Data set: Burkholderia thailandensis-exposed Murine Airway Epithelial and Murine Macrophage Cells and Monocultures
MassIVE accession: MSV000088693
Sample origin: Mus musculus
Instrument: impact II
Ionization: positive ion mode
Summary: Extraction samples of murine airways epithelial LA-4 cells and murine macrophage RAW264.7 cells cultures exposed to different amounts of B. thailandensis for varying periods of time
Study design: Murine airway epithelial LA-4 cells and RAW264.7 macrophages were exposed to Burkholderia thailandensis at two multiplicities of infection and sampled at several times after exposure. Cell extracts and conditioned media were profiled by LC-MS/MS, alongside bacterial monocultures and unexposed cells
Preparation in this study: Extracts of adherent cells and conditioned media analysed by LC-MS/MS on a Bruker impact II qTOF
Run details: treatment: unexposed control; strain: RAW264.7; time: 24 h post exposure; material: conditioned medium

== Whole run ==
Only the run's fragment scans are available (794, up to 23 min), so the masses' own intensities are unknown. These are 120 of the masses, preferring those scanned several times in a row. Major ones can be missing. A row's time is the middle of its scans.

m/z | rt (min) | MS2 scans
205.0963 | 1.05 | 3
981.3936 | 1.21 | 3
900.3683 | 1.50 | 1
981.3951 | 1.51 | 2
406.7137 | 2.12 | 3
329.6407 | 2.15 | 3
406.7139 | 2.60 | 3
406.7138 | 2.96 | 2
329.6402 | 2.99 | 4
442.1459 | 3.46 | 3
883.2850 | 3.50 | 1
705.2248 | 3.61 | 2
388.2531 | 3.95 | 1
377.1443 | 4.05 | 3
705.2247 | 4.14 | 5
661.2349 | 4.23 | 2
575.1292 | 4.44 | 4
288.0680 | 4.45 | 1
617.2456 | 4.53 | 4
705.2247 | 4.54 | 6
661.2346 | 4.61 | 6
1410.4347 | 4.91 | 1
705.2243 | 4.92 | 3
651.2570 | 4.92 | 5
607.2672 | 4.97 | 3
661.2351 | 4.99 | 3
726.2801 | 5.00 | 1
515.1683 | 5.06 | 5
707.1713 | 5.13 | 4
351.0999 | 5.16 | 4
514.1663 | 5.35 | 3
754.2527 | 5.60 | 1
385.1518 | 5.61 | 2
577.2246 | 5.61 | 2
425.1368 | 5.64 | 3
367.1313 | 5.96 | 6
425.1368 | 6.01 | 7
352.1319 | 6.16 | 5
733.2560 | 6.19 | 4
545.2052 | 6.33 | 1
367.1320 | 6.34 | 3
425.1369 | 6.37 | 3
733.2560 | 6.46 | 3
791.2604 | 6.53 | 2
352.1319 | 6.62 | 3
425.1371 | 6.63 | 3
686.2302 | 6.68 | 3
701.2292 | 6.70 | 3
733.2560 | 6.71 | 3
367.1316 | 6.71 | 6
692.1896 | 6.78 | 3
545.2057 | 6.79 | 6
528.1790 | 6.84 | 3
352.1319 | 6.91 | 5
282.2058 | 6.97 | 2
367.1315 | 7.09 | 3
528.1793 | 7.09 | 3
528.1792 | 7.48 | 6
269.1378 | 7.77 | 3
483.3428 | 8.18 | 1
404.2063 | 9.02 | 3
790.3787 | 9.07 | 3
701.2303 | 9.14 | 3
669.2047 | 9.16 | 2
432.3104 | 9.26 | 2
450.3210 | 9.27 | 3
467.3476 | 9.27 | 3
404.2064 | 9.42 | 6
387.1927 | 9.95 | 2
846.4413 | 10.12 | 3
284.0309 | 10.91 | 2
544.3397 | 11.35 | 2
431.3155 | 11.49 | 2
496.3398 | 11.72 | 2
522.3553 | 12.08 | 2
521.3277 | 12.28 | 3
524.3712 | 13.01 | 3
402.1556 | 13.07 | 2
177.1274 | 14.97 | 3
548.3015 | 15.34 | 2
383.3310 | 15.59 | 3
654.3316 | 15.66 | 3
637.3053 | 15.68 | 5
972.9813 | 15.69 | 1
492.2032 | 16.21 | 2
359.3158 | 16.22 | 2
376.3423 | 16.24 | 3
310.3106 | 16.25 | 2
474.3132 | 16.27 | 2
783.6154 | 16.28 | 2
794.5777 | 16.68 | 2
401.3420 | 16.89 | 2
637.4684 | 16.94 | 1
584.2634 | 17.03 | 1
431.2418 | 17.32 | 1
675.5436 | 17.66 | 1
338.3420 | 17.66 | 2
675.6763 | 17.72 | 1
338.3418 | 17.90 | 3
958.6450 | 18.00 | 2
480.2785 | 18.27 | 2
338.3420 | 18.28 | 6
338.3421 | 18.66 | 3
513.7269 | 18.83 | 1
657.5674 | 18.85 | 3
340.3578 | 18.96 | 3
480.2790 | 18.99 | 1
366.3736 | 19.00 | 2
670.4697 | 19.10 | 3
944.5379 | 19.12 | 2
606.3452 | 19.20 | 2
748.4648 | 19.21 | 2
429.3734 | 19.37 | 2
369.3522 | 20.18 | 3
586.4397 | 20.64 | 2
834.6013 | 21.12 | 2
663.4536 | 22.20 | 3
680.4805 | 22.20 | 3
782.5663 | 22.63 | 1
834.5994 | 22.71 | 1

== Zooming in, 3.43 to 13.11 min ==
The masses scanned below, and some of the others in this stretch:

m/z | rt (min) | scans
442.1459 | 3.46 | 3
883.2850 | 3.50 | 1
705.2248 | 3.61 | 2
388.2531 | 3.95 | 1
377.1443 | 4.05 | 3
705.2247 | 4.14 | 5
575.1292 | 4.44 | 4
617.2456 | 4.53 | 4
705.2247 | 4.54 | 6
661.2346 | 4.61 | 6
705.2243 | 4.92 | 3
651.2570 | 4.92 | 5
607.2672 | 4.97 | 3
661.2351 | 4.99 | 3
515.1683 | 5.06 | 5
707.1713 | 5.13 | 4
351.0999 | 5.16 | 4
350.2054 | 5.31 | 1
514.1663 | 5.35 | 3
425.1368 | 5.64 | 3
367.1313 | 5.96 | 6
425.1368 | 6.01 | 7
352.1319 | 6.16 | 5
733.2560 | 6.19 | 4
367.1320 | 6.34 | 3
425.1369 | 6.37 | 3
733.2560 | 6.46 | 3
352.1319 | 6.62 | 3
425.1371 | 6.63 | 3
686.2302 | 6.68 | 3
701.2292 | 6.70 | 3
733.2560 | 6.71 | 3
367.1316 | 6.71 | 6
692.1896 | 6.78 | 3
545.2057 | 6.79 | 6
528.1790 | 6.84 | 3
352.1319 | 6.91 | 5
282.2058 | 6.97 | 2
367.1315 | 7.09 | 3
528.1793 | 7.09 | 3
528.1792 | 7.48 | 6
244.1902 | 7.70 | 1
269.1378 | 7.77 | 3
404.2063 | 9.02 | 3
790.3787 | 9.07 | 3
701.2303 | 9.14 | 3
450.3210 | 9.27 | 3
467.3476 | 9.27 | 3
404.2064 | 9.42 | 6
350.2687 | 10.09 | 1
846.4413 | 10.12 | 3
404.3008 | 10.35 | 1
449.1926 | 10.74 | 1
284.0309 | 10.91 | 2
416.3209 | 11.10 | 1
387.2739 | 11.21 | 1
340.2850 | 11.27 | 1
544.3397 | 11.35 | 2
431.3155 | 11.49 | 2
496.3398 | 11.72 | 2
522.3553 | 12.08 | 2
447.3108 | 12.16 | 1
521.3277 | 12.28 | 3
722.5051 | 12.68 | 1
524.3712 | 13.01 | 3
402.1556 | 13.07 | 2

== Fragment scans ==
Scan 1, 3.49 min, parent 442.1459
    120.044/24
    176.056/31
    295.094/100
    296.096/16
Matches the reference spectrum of folic acid. Formula C19H19N7O6, ion [M+H]+, structure N=c1nc(O)c2nc(CNc3ccc(C(=O)NC(CCC(=O)O)C(=O)O)cc3)cnc2[nH]1.
Annotated peaks:
  120.044 C7H6NO+
  176.056 C7H6N5O+ (piece *Cc1cnc2[nH]c(=N)nc(O)c2n1)

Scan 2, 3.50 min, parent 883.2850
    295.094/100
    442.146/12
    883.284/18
Comes out with scan 1, and the two masses fit one molecule, C19H19N7O6, as [M+H]+ there and [2M+H]+ here. So this ion is probably C38H39N14O12+.

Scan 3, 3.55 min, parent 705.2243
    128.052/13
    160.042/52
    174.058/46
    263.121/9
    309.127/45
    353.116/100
Best ion formula, uncertain: C32H41N4O10S2+. (p = 0.81).
Annotated peaks:
  128.052 C6H10NS+
  160.042 C6H10NO2S+
  174.058 C7H12NO2S+
  263.121 C14H19N2OS+

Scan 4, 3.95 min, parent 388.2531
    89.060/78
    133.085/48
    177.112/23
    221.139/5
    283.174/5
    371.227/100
C16H34O9, seen as [M+NH4]+; assigned to Octaethylene glycol, OCCOCCOCCOCCOCCOCCOCCOCCO. (p = 0.92).
Structure candidates for C16H34O9 [M+NH4]+, most likely first:
  Octaethylene glycol, OCCOCCOCCOCCOCCOCCOCCOCCO, p=92%
  something else, p=8%
Annotated peaks:
  89.060 C4H9O2+ (piece *CCOCCO)
  133.085 C6H13O3+ (piece *CCOCCOCCO)
  177.112 C8H17O4+ (piece *CCOCCOCCOCCO)
  283.174 C12H27O7+ (piece *OCCOCCOCCOCCOCCOCCO)
  371.227 C16H35O9+ (loss of NH3)

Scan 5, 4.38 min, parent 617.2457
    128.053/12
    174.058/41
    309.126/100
Ion formula C30H41N4O6S2+; adduct and structure open. (p = 0.96).
Annotated peaks:
  128.053 C6H10NS+
  174.058 C7H12NO2S+

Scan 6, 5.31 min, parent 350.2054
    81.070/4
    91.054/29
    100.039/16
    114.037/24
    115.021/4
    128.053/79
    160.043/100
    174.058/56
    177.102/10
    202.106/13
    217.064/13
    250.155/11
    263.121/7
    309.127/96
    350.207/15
Best ion formula, uncertain: C16H29N3NaO4+. The call may need more than this one scan. Much of the strong signal is not assigned to this ion.

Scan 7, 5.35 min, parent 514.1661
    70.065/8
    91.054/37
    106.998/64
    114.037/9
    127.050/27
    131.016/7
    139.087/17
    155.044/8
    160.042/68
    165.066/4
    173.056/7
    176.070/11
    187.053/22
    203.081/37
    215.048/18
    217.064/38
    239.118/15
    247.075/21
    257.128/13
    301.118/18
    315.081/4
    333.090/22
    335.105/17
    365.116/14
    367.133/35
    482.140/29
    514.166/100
Likely formula C22H31N3O7S2 ([M+H]+, ion C22H32N3O7S2+). (p = 0.92). Likely class: Carboxylic acids and derivatives.
Annotated peaks:
  70.065 C4H8N+
  91.054 C7H7+
  114.037 C5H8NS+
  127.050 C5H7N2O2+
  131.016 C5H7O2S+
  139.087 C7H11N2O+
  155.044 C6H7N2O3+
  160.042 C6H10NO2S+
  165.066 C8H9N2O2+
  173.056 C6H9N2O4+
  176.070 C10H10NO2+
  203.081 C11H11N2O2+
  239.118 C15H15N2O+
  257.128 C15H17N2O2+
  301.118 C16H17N2O4+
  333.090 C16H17N2O4S+ (loss of C6H15NO3S)
  335.105 C16H19N2O4S+ (loss of C6H13NO3S)
  482.140 C21H28N3O6S2+ (loss of CH4O)
  514.166 C22H32N3O7S2+ precursor

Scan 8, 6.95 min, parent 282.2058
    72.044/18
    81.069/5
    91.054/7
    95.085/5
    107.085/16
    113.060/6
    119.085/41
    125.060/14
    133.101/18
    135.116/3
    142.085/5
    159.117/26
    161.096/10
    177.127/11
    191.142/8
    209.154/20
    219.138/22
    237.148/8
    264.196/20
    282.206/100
Likely formula C16H27NO3 ([M+H]+, ion C16H28NO3+). (p = 0.80).
Annotated peaks:
  72.044 C3H6NO+
  81.069 C6H9+
  91.054 C7H7+ (loss of C9H21NO3)
  95.085 C7H11+ (loss of C9H17NO3)
  107.085 C8H11+ (loss of C8H17NO3)
  113.060 C6H9O2+ (loss of C10H19NO)
  119.085 C9H11+ (loss of C7H17NO3)
  125.060 C7H9O2+ (loss of C9H19NO)
  133.101 C10H13+ (loss of C6H15NO3)
  135.116 C10H15+ (loss of C6H13NO3)
  142.085 C7H12NO2+ (loss of C9H16O)
  177.127 C12H17O+ (loss of C4H11NO2)
  191.142 C13H19O+ (loss of C3H9NO2)
  209.154 C13H21O2+ (loss of C3H7NO)
  219.138 C14H19O2+
  237.148 C14H21O3+ (loss of C2H7N)
  264.196 C16H26NO2+ (loss of H2O)
  282.206 C16H28NO3+ precursor

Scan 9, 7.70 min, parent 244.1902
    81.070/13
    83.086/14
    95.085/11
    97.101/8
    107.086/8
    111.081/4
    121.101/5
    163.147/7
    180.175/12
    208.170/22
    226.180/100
Likely formula C13H25NO3 ([M+H]+, ion C13H26NO3+). (p = 0.96).
Structure candidates for C13H25NO3 [M+H]+, most likely first:
  13-amino-13-oxotridecanoic acid, NC(=O)CCCCCCCCCCCC(=O)O (in silico), p=21%
  something else, p=79%
Annotated peaks:
  81.070 C6H9+ (loss of C7H17NO3)
  83.086 C6H11+ (loss of C7H15NO3)
  95.085 C7H11+ (loss of C6H15NO3)
  97.101 C7H13+ (loss of C6H13NO3)
  107.086 C8H11+
  121.101 C9H13+
  163.147 C12H19+
  180.175 C12H22N+ (loss of CH2O2 + H2O)
  208.170 C13H22NO+ (loss of 2 H2O)
  226.180 C13H24NO2+ (loss of H2O)

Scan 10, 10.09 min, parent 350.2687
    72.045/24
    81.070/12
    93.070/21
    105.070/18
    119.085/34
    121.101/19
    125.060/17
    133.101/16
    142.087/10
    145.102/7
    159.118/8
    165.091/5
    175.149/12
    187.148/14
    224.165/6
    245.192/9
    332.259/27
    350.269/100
Likely formula C21H35NO3 ([M+H]+, ion C21H36NO3+). (p = 0.89).
Annotated peaks:
  72.045 C3H6NO+
  81.070 C6H9+
  93.070 C7H9+
  105.070 C8H9+
  119.085 C9H11+
  121.101 C9H13+
  125.060 C7H9O2+
  133.101 C10H13+
  142.087 C7H12NO2+
  145.102 C11H13+
  159.118 C12H15+ (loss of C9H21NO3)
  165.091 C10H13O2+ (loss of C11H23NO)
  175.149 C13H19+ (loss of C8H17NO3)
  187.148 C14H19+ (loss of C7H17NO3)
  224.165 C13H22NO2+ (loss of C8H14O)
  332.259 C21H34NO2+ (loss of H2O)
  350.269 C21H36NO3+ precursor

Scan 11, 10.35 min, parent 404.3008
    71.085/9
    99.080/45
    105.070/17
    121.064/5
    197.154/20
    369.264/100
[M+NH4]+ of C21H38O6; a weak lead is Tricaproin (C6:0), CCCCCC(=O)OCC(COC(=O)CCCCC)OC(=O)CCCCC or something close to it. (p = 0.51).
Annotated peaks:
  71.085 C5H11+
  99.080 C6H11O+
  105.070 C8H9+
  121.064 C8H9O+
  197.154 C12H21O2+
  369.264 C21H37O5+ (loss of H2O + NH3)

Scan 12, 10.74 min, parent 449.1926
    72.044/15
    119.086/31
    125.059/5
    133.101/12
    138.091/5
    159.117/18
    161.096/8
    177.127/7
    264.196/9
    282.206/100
By mass alone: 159.117 C12H15+, 133.101 C10H13+, 119.086 C9H11+, 72.044 C3H6NO+. Ranked ion formulas (unconfirmed): C22H29N2O8+, score 0.13. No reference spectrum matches.

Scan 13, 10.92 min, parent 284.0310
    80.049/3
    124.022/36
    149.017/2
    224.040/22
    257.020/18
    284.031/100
Likely formula C14H9N3S2 ([M+H]+, ion C14H10N3S2+). (p = 0.99).
Structure candidates for C14H9N3S2 [M+H]+, most likely first:
  N-(1,3-benzothiazol-2-yl)-1,3-benzothiazol-2-amine, c1ccc2sc(Nc3nc4ccccc4s3)nc2c1, p=11%
  N-(1,3-benzothiazol-6-yl)-1,3-benzothiazol-2-amine, c1ccc2sc(Nc3ccc4ncsc4c3)nc2c1, p=7%
  something else, p=82%
Annotated peaks:
  124.022 C6H6NS+ (loss of C8H4N2S)
  149.017 C7H5N2S+ (loss of C7H5NS)
  224.040 C13H8N2S+•
  257.020 C13H9N2S2+ (loss of HCN)
  284.031 C14H10N3S2+ precursor

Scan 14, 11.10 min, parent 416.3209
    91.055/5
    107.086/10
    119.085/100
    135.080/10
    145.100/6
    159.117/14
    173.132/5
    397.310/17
By mass alone: 173.132 C13H17+, 159.117 C12H15+, 119.085 C9H11+, 107.086 C8H11+, 91.055 C7H7+. Ranked ion formulas (unconfirmed): C23H46NO3S+, score 0.16. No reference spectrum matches.

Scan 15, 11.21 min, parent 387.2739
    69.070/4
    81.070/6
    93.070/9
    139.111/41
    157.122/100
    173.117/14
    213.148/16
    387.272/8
Ranked ion formulas (unconfirmed): C21H39O6+, score 0.82. The first would be C21H38O6 as [M+H]+. Assuming C21H39O6+: fragment formulas: 213.148 C12H21O3+, 173.117 C9H17O3+, 157.122 C9H17O2+, 139.111 C9H15O+, 93.070 C7H9+, 81.070 C6H9+, 69.070 C5H9+. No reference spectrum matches.

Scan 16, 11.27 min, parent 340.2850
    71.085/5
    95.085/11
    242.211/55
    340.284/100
Ion formula C20H38NO3+; adduct and structure open. (p = 0.96).
Annotated peaks:
  71.085 C5H11+
  95.085 C7H11+
  242.211 C14H28NO2+ (loss of C6H10O)
  340.284 C20H38NO3+ precursor

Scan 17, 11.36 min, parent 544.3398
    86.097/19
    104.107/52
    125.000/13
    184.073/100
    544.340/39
Level 3: LPC 20:4 | C28H50NO7P | [M+H]+.
Annotated peaks:
  86.097 C5H12N+
  104.107 C5H14NO+
  125.000 C2H6O4P+
  184.073 C5H15NO4P+
  544.340 C28H51NO7P+ precursor

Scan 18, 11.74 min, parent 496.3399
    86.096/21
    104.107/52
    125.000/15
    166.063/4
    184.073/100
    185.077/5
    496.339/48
LPC 16:0, C24H50NO7P, [M+H]+; lysophosphatidylcholine by its class-specific fragments.
Annotated peaks:
  86.096 C5H12N+
  104.107 C5H14NO+
  125.000 C2H6O4P+
  166.063 C5H13NO3P+
  184.073 C5H15NO4P+
  496.339 C24H51NO7P+ precursor

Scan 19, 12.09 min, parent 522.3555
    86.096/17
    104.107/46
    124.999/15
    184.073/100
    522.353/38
LPC 18:1, C26H52NO7P, [M+H]+; lysophosphatidylcholine by its class-specific fragments.
Annotated peaks:
  86.096 C5H12N+
  104.107 C5H14NO+
  124.999 C2H6O4P+
  184.073 C5H15NO4P+
  522.353 C26H53NO7P+ precursor

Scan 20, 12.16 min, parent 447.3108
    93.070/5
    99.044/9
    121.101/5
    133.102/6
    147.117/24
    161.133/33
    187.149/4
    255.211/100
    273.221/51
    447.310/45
Likely formula C27H42O5 ([M+H]+, ion C27H43O5+). (p = 0.95).
Annotated peaks:
  93.070 C7H9+
  99.044 C5H7O2+
  121.101 C9H13+
  133.102 C10H13+
  147.117 C11H15+
  161.133 C12H17+
  255.211 C19H27+ (loss of C8H16O5)
  273.221 C19H29O+ (loss of C8H14O4)
  447.310 C27H43O5+ precursor

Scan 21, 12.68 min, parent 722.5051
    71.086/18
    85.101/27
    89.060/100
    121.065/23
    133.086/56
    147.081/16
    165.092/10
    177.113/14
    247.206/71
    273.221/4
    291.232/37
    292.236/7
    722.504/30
[M+NH4]+ of C37H68O12; a weak lead is CCCCCCCCCc1ccc(OCCOCCOCCOCCOCCOCCOCCOCCOCCOCCOCCO)cc1 or something close to it. (p = 0.52). Likely class: Phenol ethers.
Structure candidates for C37H68O12 [M+NH4]+, most likely first:
  CCCCCCCCCc1ccc(OCCOCCOCCOCCOCCOCCOCCOCCOCCOCCOCCO)cc1, p=37%
  CCCCCCC(C)(C)c1ccc(OCCOCCOCCOCCOCCOCCOCCOCCOCCOCCOCCO)cc1, p=11%
  CCC(C)CCC(CC)c1ccc(OCCOCCOCCOCCOCCOCCOCCOCCOCCOCCOCCO)cc1, p=6%
  something else, p=46%
Annotated peaks:
  71.086 C5H11+
  85.101 C6H13+
  89.060 C4H9O2+
  121.065 C8H9O+
  133.086 C6H13O3+
  147.081 C10H11O+
  177.113 C8H17O4+
  247.206 C17H27O+
  291.232 C19H31O2+
  722.504 C37H72NO12+ precursor

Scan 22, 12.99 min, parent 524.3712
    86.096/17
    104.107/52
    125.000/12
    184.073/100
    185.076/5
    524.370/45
lysophosphatidylcholine; LPC 18:0; C26H54NO7P; [M+H]+.
Annotated peaks:
  86.096 C5H12N+
  104.107 C5H14NO+
  125.000 C2H6O4P+
  184.073 C5H15NO4P+
  524.370 C26H55NO7P+ precursor

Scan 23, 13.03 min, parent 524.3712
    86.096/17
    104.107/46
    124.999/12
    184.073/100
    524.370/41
Lipid: LPC 18:0 (C26H54NO7P, [M+H]+).
Annotated peaks:
  86.096 C5H12N+
  104.107 C5H14NO+
  124.999 C2H6O4P+
  184.073 C5H15NO4P+
  524.370 C26H55NO7P+ precursor

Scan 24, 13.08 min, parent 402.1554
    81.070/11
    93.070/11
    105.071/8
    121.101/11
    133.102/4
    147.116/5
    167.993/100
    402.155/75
Ranked ion formulas (unconfirmed): C21H24NO7+, score 0.62. Assuming C21H24NO7+: fragments: 147.116 C11H15+, 133.102 C10H13+, 121.101 C9H13+, 105.071 C8H9+, 93.070 C7H9+, 81.070 C6H9+. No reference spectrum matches.

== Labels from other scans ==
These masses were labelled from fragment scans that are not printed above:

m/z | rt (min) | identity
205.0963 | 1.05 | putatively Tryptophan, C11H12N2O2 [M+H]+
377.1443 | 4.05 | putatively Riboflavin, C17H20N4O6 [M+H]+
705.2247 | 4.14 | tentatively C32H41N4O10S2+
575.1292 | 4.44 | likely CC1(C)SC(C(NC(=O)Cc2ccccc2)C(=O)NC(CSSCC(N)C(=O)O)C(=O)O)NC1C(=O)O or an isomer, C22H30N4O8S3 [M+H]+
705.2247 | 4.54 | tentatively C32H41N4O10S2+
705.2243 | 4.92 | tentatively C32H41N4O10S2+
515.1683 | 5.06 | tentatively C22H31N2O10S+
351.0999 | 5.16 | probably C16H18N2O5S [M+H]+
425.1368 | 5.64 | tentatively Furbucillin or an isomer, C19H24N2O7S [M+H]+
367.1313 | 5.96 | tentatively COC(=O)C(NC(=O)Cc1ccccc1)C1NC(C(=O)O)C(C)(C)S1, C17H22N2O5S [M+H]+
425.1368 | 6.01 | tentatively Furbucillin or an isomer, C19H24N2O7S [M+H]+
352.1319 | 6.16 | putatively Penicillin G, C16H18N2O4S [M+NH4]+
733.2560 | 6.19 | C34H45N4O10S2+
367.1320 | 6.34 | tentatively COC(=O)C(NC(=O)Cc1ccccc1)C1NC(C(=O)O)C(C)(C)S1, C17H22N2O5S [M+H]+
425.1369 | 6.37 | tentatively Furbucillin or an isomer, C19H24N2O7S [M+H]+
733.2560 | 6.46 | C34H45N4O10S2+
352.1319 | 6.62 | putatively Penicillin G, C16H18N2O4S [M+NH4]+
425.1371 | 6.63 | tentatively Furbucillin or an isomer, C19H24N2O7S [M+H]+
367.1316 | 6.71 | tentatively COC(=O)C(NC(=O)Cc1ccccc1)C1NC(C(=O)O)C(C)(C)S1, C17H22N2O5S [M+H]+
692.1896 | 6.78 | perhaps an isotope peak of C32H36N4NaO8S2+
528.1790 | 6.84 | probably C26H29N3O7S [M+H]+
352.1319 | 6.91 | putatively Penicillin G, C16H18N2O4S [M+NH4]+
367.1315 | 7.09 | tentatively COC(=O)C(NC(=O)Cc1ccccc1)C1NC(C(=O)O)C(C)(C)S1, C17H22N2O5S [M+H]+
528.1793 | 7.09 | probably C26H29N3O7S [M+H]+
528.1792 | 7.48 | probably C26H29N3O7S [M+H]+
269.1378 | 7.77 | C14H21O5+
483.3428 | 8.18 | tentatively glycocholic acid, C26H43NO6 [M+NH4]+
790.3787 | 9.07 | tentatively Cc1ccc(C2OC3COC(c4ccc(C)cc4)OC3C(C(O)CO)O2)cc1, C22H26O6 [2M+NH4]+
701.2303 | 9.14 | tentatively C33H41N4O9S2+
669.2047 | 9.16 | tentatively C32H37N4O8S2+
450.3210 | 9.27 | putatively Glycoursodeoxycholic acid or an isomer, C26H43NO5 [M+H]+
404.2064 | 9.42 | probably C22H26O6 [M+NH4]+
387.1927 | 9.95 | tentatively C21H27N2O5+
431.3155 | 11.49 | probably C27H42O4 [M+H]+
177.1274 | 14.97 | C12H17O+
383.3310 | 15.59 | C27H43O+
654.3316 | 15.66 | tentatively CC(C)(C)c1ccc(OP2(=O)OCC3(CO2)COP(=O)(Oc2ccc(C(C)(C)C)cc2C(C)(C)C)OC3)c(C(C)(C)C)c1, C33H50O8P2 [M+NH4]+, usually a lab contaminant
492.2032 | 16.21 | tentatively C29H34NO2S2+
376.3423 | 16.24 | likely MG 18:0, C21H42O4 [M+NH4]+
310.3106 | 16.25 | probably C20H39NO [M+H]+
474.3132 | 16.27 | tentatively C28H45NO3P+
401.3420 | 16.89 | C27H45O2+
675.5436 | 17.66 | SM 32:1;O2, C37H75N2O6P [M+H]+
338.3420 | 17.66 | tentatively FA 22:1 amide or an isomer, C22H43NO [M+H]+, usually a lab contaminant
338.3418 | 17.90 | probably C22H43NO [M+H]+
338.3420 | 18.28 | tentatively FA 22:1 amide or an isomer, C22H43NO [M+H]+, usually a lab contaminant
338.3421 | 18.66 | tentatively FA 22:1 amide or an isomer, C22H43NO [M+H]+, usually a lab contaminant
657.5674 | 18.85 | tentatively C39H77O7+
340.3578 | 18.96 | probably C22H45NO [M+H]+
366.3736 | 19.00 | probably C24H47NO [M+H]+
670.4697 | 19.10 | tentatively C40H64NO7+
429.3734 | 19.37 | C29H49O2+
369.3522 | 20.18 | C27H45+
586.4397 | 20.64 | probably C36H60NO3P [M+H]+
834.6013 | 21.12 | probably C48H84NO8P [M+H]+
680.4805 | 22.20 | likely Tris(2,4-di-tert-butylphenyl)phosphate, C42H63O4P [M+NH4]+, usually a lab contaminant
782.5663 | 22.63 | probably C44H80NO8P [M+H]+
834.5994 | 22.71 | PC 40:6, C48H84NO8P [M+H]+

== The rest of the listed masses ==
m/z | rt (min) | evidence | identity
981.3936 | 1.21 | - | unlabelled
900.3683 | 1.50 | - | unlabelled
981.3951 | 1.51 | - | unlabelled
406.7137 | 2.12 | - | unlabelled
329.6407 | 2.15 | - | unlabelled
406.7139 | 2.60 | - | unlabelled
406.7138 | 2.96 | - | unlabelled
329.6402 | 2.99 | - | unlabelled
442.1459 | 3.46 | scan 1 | putatively folic acid, C19H19N7O6 [M+H]+
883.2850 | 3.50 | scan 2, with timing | probably [2M+H]+ of the molecule that gives 442.1459 (putatively folic acid)
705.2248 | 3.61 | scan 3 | tentatively C32H41N4O10S2+
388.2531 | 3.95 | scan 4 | Octaethylene glycol, C16H34O9 [M+NH4]+, usually a lab contaminant
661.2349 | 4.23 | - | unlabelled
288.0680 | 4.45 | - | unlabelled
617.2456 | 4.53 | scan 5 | C30H41N4O6S2+
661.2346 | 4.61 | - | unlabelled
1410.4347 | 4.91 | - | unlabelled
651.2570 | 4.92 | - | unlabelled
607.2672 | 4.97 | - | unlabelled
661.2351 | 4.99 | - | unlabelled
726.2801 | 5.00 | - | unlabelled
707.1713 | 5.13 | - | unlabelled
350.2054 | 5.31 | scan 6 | tentatively C16H29N3NaO4+ (the spectrum may be mixed)
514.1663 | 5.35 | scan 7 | probably C22H31N3O7S2 [M+H]+
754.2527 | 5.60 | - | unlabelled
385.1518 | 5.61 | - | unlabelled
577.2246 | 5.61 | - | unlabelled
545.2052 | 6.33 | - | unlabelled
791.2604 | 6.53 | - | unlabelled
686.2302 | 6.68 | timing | probably [2M+NH4]+ of the molecule that gives 352.1319 (putatively Penicillin G)
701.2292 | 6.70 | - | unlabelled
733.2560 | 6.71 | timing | probably [2M+H]+ of the molecule that gives 367.1316 (C17H22N2O5S)
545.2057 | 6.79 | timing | probably [M+NH4]+ of the molecule that gives 528.1790 (C26H29N3O7S)
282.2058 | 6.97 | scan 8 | probably C16H27NO3 [M+H]+
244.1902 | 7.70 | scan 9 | probably C13H25NO3 [M+H]+
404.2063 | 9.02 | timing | probably [M+NH4]+ of the molecule that gives 790.3787 (C22H26O6)
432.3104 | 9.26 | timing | probably [M+H-H2O]+ of the molecule that gives 450.3210 (putatively Glycoursodeoxycholic acid or an isomer)
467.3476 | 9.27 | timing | probably [M+NH4]+ of the molecule that gives 450.3210 (putatively Glycoursodeoxycholic acid or an isomer)
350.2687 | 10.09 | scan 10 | probably C21H35NO3 [M+H]+
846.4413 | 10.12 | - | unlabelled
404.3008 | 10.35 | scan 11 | tentatively Tricaproin (C6:0) or an isomer, C21H38O6 [M+NH4]+, often an added standard
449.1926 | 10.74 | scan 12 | unlabelled
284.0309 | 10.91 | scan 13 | probably C14H9N3S2 [M+H]+
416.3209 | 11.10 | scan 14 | unlabelled
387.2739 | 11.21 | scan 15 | unlabelled
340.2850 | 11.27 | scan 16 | C20H38NO3+
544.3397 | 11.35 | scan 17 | LPC 20:4, C28H50NO7P [M+H]+
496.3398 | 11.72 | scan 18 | LPC 16:0, C24H50NO7P [M+H]+
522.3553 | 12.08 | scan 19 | LPC 18:1, C26H52NO7P [M+H]+
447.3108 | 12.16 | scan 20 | probably C27H42O5 [M+H]+
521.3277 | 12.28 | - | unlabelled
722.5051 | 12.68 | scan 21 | tentatively CCCCCCCCCc1ccc(OCCOCCOCCOCCOCCOCCOCCOCCOCCOCCOCCO)cc1 or an isomer, C37H68O12 [M+NH4]+, usually a lab contaminant
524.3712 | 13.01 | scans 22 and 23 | LPC 18:0, C26H54NO7P [M+H]+
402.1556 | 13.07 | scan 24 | unlabelled
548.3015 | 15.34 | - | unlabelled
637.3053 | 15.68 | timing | probably [M+H]+ of the molecule that gives 654.3316 (C33H50O8P2), usually a lab contaminant
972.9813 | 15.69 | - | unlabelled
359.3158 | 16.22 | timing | probably [M+H]+ of the molecule that gives 376.3423 (likely MG 18:0)
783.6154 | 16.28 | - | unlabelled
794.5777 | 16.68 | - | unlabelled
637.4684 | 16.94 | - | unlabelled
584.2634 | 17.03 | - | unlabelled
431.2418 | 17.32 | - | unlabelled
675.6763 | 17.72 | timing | probably [2M+H]+ of the molecule that gives 338.3420 (tentatively FA 22:1 amide or an isomer), usually a lab contaminant
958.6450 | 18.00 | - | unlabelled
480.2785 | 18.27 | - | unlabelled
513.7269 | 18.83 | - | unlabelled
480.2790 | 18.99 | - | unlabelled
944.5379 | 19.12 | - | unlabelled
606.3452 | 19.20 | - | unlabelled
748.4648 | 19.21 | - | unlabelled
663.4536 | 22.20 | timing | probably [M+H]+ of the molecule that gives 680.4805 (likely Tris(2,4-di-tert-butylphenyl)phosphate), usually a lab contaminant

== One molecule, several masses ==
- At 3.46 min, 2 masses probably come from one molecule, putatively folic acid (C19H19N7O6): 442.1459 [M+H]+ and 883.2850 [2M+H]+.
- At 6.62 min, 2 masses probably come from one molecule, putatively Penicillin G (C16H18N2O4S): 352.1319 [M+NH4]+ and 686.2302 [2M+NH4]+.
- At 6.71 min, 2 masses probably come from one molecule, tentatively COC(=O)C(NC(=O)Cc1ccccc1)C1NC(C(=O)O)C(C)(C)S1 (C17H22N2O5S): 367.1316 [M+H]+ and 733.2560 [2M+H]+.
- At 6.84 min, 2 masses probably come from one molecule, C26H29N3O7S: 528.1790 [M+H]+ and 545.2057 [M+NH4]+.
- At 9.07 min, 2 masses probably come from one molecule, tentatively Cc1ccc(C2OC3COC(c4ccc(C)cc4)OC3C(C(O)CO)O2)cc1 (C22H26O6): 790.3787 [2M+NH4]+ and 404.2063 [M+NH4]+.
- At 9.27 min, 3 masses probably come from one molecule, putatively Glycoursodeoxycholic acid or an isomer (C26H43NO5): 450.3210 [M+H]+, 467.3476 [M+NH4]+ and 432.3104 [M+H-H2O]+.
- At 15.66 min, 2 masses probably come from one molecule, tentatively CC(C)(C)c1ccc(OP2(=O)OCC3(CO2)COP(=O)(Oc2ccc(C(C)(C)C)cc2C(C)(C)C)OC3)c(C(C)(C)C)c1 (C33H50O8P2), usually a lab contaminant: 654.3316 [M+NH4]+ and 637.3053 [M+H]+.
- At 16.24 min, 2 masses probably come from one molecule, likely MG 18:0 (C21H42O4): 376.3423 [M+NH4]+ and 359.3158 [M+H]+.
- At 17.66 min, 2 masses probably come from one molecule, tentatively FA 22:1 amide or an isomer (C22H43NO), usually a lab contaminant: 338.3420 [M+H]+ and 675.6763 [2M+H]+.
- At 22.20 min, 2 masses probably come from one molecule, likely Tris(2,4-di-tert-butylphenyl)phosphate (C42H63O4P), usually a lab contaminant: 680.4805 [M+NH4]+ and 663.4536 [M+H]+.